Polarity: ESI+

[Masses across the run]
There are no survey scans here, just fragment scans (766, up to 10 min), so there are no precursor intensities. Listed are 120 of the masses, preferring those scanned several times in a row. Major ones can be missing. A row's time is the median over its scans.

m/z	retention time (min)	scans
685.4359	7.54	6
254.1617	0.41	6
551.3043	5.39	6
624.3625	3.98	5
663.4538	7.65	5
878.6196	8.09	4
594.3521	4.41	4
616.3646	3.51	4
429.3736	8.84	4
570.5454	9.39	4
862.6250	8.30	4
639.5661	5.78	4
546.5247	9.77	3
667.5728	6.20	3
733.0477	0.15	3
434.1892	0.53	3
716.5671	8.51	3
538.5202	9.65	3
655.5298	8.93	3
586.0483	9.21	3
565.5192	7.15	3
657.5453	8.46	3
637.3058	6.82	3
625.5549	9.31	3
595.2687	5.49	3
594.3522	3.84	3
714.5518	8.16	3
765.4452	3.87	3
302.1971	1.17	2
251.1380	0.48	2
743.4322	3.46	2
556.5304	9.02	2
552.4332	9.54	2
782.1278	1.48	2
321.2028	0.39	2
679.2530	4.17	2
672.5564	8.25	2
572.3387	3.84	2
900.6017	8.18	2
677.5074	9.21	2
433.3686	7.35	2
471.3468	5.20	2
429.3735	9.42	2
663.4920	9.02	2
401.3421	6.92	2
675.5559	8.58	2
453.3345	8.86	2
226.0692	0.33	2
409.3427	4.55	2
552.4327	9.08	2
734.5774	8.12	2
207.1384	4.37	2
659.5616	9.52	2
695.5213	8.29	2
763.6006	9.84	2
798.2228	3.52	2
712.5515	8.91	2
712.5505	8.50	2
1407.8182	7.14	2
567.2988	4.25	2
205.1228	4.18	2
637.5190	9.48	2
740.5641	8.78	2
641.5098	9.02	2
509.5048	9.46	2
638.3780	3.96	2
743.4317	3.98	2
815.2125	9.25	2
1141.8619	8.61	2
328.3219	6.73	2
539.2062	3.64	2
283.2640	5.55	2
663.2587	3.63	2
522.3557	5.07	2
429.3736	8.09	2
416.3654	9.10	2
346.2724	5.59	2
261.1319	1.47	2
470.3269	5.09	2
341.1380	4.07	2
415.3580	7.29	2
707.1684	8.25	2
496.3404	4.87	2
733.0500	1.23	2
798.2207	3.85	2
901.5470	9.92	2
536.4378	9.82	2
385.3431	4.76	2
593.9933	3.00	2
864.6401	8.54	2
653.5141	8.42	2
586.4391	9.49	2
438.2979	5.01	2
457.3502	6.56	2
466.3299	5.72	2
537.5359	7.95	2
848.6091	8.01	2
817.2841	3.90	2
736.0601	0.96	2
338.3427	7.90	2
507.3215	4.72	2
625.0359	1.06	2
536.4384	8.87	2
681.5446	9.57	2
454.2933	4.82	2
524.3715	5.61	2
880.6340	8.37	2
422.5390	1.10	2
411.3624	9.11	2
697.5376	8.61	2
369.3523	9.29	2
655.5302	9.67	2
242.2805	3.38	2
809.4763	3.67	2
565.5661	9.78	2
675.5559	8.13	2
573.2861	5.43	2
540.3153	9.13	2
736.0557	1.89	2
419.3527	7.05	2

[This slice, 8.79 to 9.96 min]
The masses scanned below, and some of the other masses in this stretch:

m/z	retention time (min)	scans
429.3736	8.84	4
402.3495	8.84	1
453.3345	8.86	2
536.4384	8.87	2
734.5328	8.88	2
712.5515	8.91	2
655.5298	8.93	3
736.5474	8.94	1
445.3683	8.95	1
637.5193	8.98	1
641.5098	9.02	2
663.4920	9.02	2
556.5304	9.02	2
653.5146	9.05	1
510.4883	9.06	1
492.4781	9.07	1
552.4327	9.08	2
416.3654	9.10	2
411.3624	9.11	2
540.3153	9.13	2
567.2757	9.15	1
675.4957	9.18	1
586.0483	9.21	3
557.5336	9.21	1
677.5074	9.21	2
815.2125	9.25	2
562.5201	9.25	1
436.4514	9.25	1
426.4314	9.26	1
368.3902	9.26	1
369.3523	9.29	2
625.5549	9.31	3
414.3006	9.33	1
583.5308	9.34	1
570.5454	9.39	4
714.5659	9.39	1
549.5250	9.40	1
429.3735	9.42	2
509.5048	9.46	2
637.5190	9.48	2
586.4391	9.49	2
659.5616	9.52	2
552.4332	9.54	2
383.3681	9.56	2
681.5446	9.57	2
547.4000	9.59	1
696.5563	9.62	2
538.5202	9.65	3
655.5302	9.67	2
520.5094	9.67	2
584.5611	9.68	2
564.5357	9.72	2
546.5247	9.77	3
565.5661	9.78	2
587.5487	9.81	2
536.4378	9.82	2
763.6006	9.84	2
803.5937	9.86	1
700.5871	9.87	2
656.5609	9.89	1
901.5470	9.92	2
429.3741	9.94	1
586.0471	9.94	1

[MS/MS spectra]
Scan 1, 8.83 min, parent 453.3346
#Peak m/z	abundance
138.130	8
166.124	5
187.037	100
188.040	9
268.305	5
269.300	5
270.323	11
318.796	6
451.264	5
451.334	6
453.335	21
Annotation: C28H46NaO3+; most likely C28H46O3 as [M+Na]+. No structure assigned. This ion alone may not settle the call. Confidence 0.71.
Peak formulas, by exact mass:
187.037: C9H8NaO3+

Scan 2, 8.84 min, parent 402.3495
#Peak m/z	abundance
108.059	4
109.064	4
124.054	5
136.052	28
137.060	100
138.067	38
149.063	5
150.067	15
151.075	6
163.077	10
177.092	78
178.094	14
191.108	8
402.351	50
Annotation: Tentative formulas, best first: C23H49NO2P+, score 0.08.

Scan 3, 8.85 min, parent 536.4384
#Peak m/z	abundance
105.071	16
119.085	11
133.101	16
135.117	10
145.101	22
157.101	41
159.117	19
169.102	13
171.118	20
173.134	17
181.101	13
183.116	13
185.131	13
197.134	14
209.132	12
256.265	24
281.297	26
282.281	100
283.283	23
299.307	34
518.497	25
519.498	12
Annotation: Small ions: 173.134 C13H17+, 171.118 C13H15+, 169.102 C13H13+, 159.117 C12H15+, 145.101 C11H13+, 135.117 C10H15+, 133.101 C10H13+, 105.071 C8H9+.

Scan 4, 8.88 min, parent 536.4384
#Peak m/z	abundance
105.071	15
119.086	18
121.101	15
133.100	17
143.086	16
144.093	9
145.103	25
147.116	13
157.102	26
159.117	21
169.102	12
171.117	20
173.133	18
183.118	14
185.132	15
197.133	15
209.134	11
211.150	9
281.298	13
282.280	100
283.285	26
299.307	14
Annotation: Small ions: 173.133 C13H17+, 171.117 C13H15+, 169.102 C13H13+, 159.117 C12H15+, 157.102 C12H13+, 143.086 C11H11+, 119.086 C9H11+, 105.071 C8H9+.

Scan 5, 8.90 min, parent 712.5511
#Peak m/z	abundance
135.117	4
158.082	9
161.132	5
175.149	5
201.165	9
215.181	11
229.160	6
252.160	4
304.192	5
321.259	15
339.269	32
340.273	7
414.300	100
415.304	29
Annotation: Tentatively CCCCCC=CCC=CCCCCCCCC(=O)OC1CCC2(C)C(CCC3C2CC(O)C2(C)C(C(C)CCC(=O)NCC(=O)O)CCC32)C1 or a related isomer (C44H73NO6, [M+H]+). Confidence 0.59. Class: Steroids and steroid derivatives.
Peak formulas, by exact mass:
135.117: C10H15+
158.082: C7H12NO3+
161.132: C12H17+
175.149: C13H19+
201.165: C15H21+
215.181: C16H23+
229.160: C16H21O+
252.160: C14H22NO3+
304.192: C18H26NO3+
321.259: C24H33+
339.269: C24H35O+
414.300: C26H40NO3+

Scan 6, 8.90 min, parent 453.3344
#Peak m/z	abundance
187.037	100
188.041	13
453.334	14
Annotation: Best ion formula, uncertain: C28H46NaO3+. Confidence 0.58.
Peak formulas, by exact mass:
187.037: C9H8NaO3+
453.334: C28H46NaO3+ precursor
Structure candidates for C28H46O3 [M+Na]+, most likely first:
0.11 Cc1c(O)cc2c(c1C=O)OC(C)(CCCC(C)CCCC(C)CCCC(C)C)CC2
0.10 Cc1cc(O)c(C=O)c2c1OC(C)(CCCC(C)CCCC(C)CCCC(C)C)CC2
0.06 CC(=O)c1c(O)ccc2c1OC(C)(CCCC(C)CCCC(C)CCCC(C)C)CC2
0.04 CC(=O)c1cc2c(cc1O)OC(C)(CCCC(C)CCCC(C)CCCC(C)C)CC2
0.69 not listed

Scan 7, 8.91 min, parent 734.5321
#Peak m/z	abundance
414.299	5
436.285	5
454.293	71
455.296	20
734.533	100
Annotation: Comes out with scan 5, and the two masses fit one molecule, C44H73NO6, as [M+H]+ there and [M+Na]+ here. Tentatively CCCCCC=CCC=CCCCCCCCC(=O)OC1CCC2(C)C(CCC3C2CC(O)C2(C)C(C(C)CCC(=O)NCC(=O)O)CCC32)C1 or a related isomer (C44H73NO6, [M+Na]+). Confidence 0.68.
Peak formulas, by exact mass:
414.299: C24H41NNaO3+
454.293: C26H41NNaO4+
734.533: C44H73NNaO6+ precursor

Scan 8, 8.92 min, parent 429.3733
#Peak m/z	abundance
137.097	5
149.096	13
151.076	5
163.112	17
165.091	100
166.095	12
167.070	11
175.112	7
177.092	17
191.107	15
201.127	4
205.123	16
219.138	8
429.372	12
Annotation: C29H49O2+; most likely C29H48O2 as [M+H]+. No structure assigned. Confidence 0.73.
Peak formulas, by exact mass:
137.097: C9H13O+
149.096: C10H13O+
151.076: C9H11O2+
163.112: C11H15O+
165.091: C10H13O2+
175.112: C12H15O+
177.092: C11H13O2+
191.107: C12H15O2+
201.127: C14H17O+
205.123: C13H17O2+
219.138: C14H19O2+
429.372: C29H49O2+ precursor

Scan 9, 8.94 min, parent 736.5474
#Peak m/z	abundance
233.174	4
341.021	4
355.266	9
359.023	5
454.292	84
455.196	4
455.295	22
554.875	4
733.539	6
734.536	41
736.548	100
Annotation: Best ion formula, uncertain: C44H75NNaO6+. This ion alone may not settle the call.

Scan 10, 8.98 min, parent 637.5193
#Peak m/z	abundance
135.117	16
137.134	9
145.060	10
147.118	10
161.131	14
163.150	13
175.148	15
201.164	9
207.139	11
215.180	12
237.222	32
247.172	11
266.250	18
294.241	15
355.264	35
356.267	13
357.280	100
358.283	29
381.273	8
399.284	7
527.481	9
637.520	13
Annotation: Best ion formula, uncertain: C42H69O4+. Confidence 0.54.
Peak formulas, by exact mass:
135.117: C10H15+
137.134: C10H17+
147.118: C11H15+
163.150: C12H19+
201.164: C15H21+
207.139: C13H19O2+
215.180: C16H23+
237.222: C16H29O+
247.172: C16H23O2+
355.264: C24H35O2+
357.280: C24H37O2+

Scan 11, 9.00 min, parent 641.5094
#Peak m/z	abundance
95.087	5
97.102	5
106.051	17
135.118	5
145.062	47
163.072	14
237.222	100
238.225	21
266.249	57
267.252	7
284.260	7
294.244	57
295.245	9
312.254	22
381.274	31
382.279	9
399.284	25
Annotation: C36H69N2O7+; most likely C36H68N2O7 as [M+H]+. No structure assigned. Confidence 1.00.
Peak formulas, by exact mass:
95.087: C7H11+
97.102: C7H13+
106.051: C3H8NO3+
135.118: C10H15+
145.062: C5H9N2O3+
163.072: C5H11N2O4+
237.222: C16H29O+
266.249: C17H32NO+
284.260: C17H34NO2+
294.244: C18H32NO2+
312.254: C18H34NO3+
Structure candidates for C36H68N2O7 [M+H]+, most likely first:
0.21 Topostin D (D640), CCCCCCCCCCCCCC(CC(=O)NCC(=O)NC(CO)C(=O)O)OC(=O)CCCCCCCCCCCC(C)C
0.20 CC(C)CCCCCCCCCCCC(=O)OC(CCCCCCCCCCC(C)C)CC(=O)NCC(=O)NC(CO)C(=O)O
0.13 NAGlySer 15:0/16:0, CCCCCCCCCCCCCCC(=O)OC(CCCCCCCC)CCCCCCC(=O)NCC(=O)NC(CO)C(=O)O
0.46 not listed

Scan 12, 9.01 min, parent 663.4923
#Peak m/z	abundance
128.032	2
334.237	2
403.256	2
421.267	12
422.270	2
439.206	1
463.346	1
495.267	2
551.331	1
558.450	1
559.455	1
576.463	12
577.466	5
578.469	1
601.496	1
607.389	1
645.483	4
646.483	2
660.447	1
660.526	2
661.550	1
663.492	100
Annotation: Appears at about the same time as scan 11, and the two masses fit one molecule, C36H68N2O7, as [M+H]+ there and [M+Na]+ here. Tentatively Topostin D (D640), CCCCCCCCCCCCCC(CC(=O)NCC(=O)NC(CO)C(=O)O)OC(=O)CCCCCCCCCCCC(C)C or a related isomer (C36H68N2O7, [M+Na]+). Confidence 0.52.
Peak formulas, by exact mass:
128.032: C3H7NNaO3+
334.237: C18H33NNaO3+
421.267: C21H38N2NaO5+
463.346: C28H47O5+
558.450: C33H61NNaO4+
601.496: C35H66N2NaO4+ loss of CH2O3
645.483: C36H66N2NaO6+ loss of H2O
663.492: C36H68N2NaO7+ precursor

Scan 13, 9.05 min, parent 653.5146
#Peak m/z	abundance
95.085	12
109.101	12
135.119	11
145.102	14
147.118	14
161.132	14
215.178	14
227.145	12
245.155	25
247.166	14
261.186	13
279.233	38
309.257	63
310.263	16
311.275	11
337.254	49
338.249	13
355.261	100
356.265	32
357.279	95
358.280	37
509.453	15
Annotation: Best ion formula, uncertain: C42H69O5+. A better scan would help confirm this.

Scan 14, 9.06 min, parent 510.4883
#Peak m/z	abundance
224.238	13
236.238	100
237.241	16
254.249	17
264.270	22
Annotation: Probably Cer 32:1;O2, C32H63NO3, as [M+H]+. Confidence 0.84.
Peak formulas, by exact mass:
224.238: C15H30N+
236.238: C16H30N+
254.249: C16H32NO+
264.270: C18H34N+

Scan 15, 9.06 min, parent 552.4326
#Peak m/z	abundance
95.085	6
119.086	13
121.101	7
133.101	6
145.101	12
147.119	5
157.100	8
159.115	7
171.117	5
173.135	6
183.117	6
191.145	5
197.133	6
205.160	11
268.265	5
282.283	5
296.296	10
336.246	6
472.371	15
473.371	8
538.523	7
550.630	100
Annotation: Small ions: 171.117 C13H15+, 145.101 C11H13+, 133.101 C10H13+, 119.086 C9H11+, 95.085 C7H11+.

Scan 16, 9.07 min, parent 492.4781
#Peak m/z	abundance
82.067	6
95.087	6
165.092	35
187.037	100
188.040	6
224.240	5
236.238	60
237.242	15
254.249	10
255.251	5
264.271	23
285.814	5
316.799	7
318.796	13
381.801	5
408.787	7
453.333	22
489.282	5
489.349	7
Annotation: Best ion formula, uncertain: C32H62NO2+. Some main peaks are unassigned, so the spectrum may be mixed.

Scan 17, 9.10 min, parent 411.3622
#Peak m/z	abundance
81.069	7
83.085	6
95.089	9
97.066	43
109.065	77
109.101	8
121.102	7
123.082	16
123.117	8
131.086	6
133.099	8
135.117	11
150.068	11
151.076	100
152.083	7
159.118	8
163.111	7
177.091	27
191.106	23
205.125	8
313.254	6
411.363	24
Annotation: Ion formula C29H47O+; adduct and structure open. A better scan would help confirm this.

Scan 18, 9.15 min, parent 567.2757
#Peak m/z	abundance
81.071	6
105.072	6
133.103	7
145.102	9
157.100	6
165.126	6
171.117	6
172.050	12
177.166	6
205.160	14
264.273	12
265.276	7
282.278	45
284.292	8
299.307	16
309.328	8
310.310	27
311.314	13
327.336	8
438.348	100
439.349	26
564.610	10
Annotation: Best ion formula, uncertain: C27H44NaO11+. The call may need more than this one scan. Some main peaks are unassigned, so the spectrum may be mixed.

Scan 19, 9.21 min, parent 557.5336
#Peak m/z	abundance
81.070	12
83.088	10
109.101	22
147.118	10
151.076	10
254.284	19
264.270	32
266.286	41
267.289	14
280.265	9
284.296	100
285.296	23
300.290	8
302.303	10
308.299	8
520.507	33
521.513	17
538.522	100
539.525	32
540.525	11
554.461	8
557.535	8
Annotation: Mass differences fit 2 H2O to 521.513. Small ions: 147.118 C11H15+, 109.101 C8H13+, 81.070 C6H9+.

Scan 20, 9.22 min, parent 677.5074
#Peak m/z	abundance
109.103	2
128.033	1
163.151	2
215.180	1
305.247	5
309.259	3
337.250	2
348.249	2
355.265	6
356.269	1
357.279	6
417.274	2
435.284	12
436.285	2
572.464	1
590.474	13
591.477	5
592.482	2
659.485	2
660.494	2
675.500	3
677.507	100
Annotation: C37H70N2NaO7+; most likely C37H70N2O7 as [M+Na]+. No structure assigned. Confidence 0.92. Class: Carboxylic acids and derivatives. A better scan would help confirm this.
Peak formulas, by exact mass:
128.033: C3H7NNaO3+
215.180: C16H23+
309.259: C23H33+
355.265: C24H35O2+
417.274: C22H38N2NaO4+
435.284: C22H40N2NaO5+
Structure candidates for C37H70N2O7 [M+Na]+, most likely first:
0.43 CC(C)CCCCCCCCCCCC(=O)OC(CCCCCCCCCCCC(C)C)CC(=O)NCC(=O)NC(CO)C(=O)O
0.06 NAGlySer 15:0/17:0, CCCCCCCCCCCCCCC(=O)OC(CCCCCCCC)CCCCCCCC(=O)NCC(=O)NC(CO)C(=O)O
0.04 CCCC(C)CCCCCCCCCC(CC(=O)NCC(=O)NC(CO)C(=O)O)OC(=O)CCCCCCCCCCCC(C)C
0.47 not listed

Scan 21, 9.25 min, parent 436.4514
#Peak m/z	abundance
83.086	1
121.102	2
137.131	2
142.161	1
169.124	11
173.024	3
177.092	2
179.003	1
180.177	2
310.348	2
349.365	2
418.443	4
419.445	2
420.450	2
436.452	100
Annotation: Mass differences fit H2O to 418.443. Small ions: 169.124 C10H17O2+, 121.102 C9H13+, 83.086 C6H11+.

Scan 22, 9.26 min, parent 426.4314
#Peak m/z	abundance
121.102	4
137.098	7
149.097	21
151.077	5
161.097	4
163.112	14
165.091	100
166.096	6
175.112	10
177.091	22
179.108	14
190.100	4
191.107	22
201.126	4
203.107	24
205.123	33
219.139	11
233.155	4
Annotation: Tentative formulas, best first: C27H56NO2+, score 0.81. If right, neutral C27H55NO2, [M+H]+.

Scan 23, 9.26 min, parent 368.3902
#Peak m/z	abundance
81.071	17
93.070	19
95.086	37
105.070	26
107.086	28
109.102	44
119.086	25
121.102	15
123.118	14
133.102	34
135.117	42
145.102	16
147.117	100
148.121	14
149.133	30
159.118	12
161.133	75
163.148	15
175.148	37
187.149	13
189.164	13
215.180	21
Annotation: Best ion formula, uncertain: C24H50NO+. A better scan would help confirm this.

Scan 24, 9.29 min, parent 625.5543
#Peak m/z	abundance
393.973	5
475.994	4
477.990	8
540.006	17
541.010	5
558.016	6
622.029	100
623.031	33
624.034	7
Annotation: Ion formula C37H73N2O5+; adduct and structure open. Some main peaks are unassigned, so the spectrum may be mixed.

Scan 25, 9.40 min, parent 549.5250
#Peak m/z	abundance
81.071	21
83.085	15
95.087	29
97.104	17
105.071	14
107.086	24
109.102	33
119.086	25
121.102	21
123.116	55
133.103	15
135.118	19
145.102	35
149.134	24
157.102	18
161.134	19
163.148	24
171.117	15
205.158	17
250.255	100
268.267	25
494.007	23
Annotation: Small ions: 171.117 C13H15+, 157.102 C12H13+, 149.134 C11H17+, 145.102 C11H13+, 135.118 C10H15+, 121.102 C9H13+, 119.086 C9H11+, 109.102 C8H13+, 107.086 C8H11+, 105.071 C8H9+, 83.085 C6H11+, 81.071 C6H9+.

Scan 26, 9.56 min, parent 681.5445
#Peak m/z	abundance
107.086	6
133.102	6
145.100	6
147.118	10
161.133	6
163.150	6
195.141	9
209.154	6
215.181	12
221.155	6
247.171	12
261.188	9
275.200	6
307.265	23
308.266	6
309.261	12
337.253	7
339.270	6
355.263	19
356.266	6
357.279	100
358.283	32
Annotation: C44H73O5+; most likely C44H72O5 as [M+H]+. No structure assigned. Confidence 0.82.
Peak formulas, by exact mass:
107.086: C8H11+
133.102: C10H13+
147.118: C11H15+
161.133: C12H17+
209.154: C13H21O2+
215.181: C16H23+
221.155: C14H21O2+
247.171: C16H23O2+
275.200: C18H27O2+
307.265: C20H35O2+
337.253: C24H33O+
339.270: C24H35O+
355.263: C24H35O2+
357.279: C24H37O2+
Structure candidates for C44H72O5 [M+H]+, most likely first:
0.50 CCC=CCC=CCC=CCCCCCCCCCC(=O)OC1CCC2(C)C(CCC3C2CC(O)C2(C)C(C(C)CCC(=O)O)CCC32)C1
0.50 not listed

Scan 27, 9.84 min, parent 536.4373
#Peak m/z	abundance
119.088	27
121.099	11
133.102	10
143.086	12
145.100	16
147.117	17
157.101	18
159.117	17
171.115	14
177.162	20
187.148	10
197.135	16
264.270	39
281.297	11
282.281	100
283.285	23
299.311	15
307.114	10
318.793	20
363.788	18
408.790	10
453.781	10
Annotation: Small ions: 159.117 C12H15+, 157.101 C12H13+, 147.117 C11H15+, 143.086 C11H11+, 133.102 C10H13+.

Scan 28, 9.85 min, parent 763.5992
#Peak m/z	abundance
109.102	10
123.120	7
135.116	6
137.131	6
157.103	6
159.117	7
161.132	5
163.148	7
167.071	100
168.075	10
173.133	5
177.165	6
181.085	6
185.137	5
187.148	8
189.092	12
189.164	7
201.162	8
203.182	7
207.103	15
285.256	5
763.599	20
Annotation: Small ions: 163.148 C12H19+, 159.117 C12H15+, 109.102 C8H13+.

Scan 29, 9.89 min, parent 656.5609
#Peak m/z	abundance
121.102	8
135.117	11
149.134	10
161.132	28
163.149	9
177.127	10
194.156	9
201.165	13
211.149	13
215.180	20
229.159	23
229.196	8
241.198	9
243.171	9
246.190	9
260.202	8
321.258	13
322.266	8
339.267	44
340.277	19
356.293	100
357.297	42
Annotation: Small ions: 163.149 C12H19+, 135.117 C10H15+, 121.102 C9H13+.

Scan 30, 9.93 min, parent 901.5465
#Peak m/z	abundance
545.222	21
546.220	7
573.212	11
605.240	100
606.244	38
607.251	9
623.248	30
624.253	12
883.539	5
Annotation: Tentatively C=Cc1c(C)c2cc3nc(c4c5[nH]c(cc6nc(cc1[nH]2)C(C=O)=C6CC)c(C)c5C(=O)C4(O)C(=O)OC)C(CCC(=O)OCC=C(C)CCCC(C)CCCC(C)CCCC(C)C)C3C or a related isomer (C55H72N4O7, [M+H]+). Confidence 0.52.
Peak formulas, by exact mass:
545.222: C33H29N4O4+
605.240: C35H33N4O6+
883.539: C55H71N4O6+ loss of H2O

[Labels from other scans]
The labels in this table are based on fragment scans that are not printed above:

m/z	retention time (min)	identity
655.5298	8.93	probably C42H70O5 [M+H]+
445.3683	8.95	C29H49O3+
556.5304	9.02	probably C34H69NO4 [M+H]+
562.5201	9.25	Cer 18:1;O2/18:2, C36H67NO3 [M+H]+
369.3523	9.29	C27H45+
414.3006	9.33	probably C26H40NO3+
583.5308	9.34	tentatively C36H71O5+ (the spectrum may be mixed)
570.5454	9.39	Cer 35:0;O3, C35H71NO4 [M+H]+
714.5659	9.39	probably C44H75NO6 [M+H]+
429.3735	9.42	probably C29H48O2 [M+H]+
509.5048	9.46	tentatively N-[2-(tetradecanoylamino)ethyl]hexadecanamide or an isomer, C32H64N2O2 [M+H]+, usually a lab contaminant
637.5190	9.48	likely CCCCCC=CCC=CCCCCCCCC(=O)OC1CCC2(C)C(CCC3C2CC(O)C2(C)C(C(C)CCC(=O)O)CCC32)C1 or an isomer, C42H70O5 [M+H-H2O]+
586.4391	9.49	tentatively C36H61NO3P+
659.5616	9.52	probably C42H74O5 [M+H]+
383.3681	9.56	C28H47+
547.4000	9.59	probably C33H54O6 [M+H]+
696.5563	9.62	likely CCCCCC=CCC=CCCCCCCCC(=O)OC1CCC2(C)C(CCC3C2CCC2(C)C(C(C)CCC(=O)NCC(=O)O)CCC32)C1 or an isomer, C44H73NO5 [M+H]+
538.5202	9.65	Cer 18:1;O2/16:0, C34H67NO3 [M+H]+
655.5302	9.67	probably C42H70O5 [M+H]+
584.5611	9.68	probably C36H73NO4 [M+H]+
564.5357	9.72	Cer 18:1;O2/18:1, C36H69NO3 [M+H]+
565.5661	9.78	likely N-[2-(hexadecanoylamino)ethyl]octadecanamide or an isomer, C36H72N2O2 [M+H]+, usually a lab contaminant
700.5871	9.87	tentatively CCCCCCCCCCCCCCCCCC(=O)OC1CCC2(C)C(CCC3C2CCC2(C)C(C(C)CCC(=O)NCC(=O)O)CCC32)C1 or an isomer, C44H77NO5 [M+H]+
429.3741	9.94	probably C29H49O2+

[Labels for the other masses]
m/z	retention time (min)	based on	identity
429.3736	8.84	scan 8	probably C29H48O2 [M+H]+
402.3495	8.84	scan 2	unknown
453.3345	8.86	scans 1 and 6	probably C28H46O3 [M+Na]+
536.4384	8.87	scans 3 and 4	unknown
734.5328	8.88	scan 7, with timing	probably [M+Na]+ of the molecule that gives 712.5515 (C44H73NO6)
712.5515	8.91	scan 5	tentatively CCCCCC=CCC=CCCCCCCCC(=O)OC1CCC2(C)C(CCC3C2CC(O)C2(C)C(C(C)CCC(=O)NCC(=O)O)CCC32)C1 or an isomer, C44H73NO6 [M+H]+
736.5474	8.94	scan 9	tentatively C44H75NNaO6+
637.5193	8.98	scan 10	tentatively C42H69O4+
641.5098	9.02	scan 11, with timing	probably [M+H]+ of the molecule that gives 663.4920 (tentatively Topostin D (D640) or an isomer)
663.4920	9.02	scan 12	tentatively Topostin D (D640) or an isomer, C36H68N2O7 [M+Na]+
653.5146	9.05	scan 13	tentatively C42H69O5+
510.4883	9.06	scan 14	likely Cer 32:1;O2, C32H63NO3 [M+H]+
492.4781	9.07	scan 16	tentatively C32H62NO2+ (the spectrum may be mixed)
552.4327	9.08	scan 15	unknown
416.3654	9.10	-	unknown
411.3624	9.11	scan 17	probably C29H47O+
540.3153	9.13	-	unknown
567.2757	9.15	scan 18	tentatively C27H44NaO11+ (the spectrum may be mixed)
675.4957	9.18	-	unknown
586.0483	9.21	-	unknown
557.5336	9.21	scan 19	unknown
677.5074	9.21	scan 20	probably C37H70N2O7 [M+Na]+
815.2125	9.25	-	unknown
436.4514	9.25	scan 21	unknown
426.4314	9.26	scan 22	unknown
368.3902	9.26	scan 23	tentatively C24H50NO+
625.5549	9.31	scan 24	probably C37H73N2O5+ (the spectrum may be mixed)
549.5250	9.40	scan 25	unknown
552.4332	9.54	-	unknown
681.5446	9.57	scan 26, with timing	probably C44H72O5 [M+H]+, though it may just be [M+Na]+ of the molecule that gives 659.5616 (C42H74O5)
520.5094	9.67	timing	probably [M+H-H2O]+ of the molecule that gives 538.5202 (Cer 18:1;O2/16:0)
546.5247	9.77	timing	probably [M+H-H2O]+ of the molecule that gives 564.5357 (Cer 18:1;O2/18:1)
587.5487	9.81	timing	probably [M+Na]+ of the molecule that gives 565.5661 (likely N-[2-(hexadecanoylamino)ethyl]octadecanamide or an isomer), usually a lab contaminant
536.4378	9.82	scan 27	unknown
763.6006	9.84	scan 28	unknown
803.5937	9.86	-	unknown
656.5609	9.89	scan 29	unknown
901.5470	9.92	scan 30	tentatively C=Cc1c(C)c2cc3nc(c4c5[nH]c(cc6nc(cc1[nH]2)C(C=O)=C6CC)c(C)c5C(=O)C4(O)C(=O)OC)C(CCC(=O)OCC=C(C)CCCC(C)CCCC(C)CCCC(C)C)C3C or an isomer, C55H72N4O7 [M+H]+
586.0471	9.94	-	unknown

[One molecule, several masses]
- At 8.91 min, 2 masses probably come from one molecule, tentatively CCCCCC=CCC=CCCCCCCCC(=O)OC1CCC2(C)C(CCC3C2CC(O)C2(C)C(C(C)CCC(=O)NCC(=O)O)CCC32)C1 or an isomer (C44H73NO6): 712.5515 [M+H]+ and 734.5328 [M+Na]+.
- At 9.02 min, 2 masses probably come from one molecule, tentatively Topostin D (D640) or an isomer (C36H68N2O7): 663.4920 [M+Na]+ and 641.5098 [M+H]+.
- At 9.65 min, 2 masses probably come from one molecule, Cer 18:1;O2/16:0 (C34H67NO3): 538.5202 [M+H]+ and 520.5094 [M+H-H2O]+.
- At 9.72 min, 2 masses probably come from one molecule, Cer 18:1;O2/18:1 (C36H69NO3): 564.5357 [M+H]+ and 546.5247 [M+H-H2O]+.
- At 9.78 min, 2 masses probably come from one molecule, likely N-[2-(hexadecanoylamino)ethyl]octadecanamide or an isomer (C36H72N2O2), usually a lab contaminant: 565.5661 [M+H]+ and 587.5487 [M+Na]+.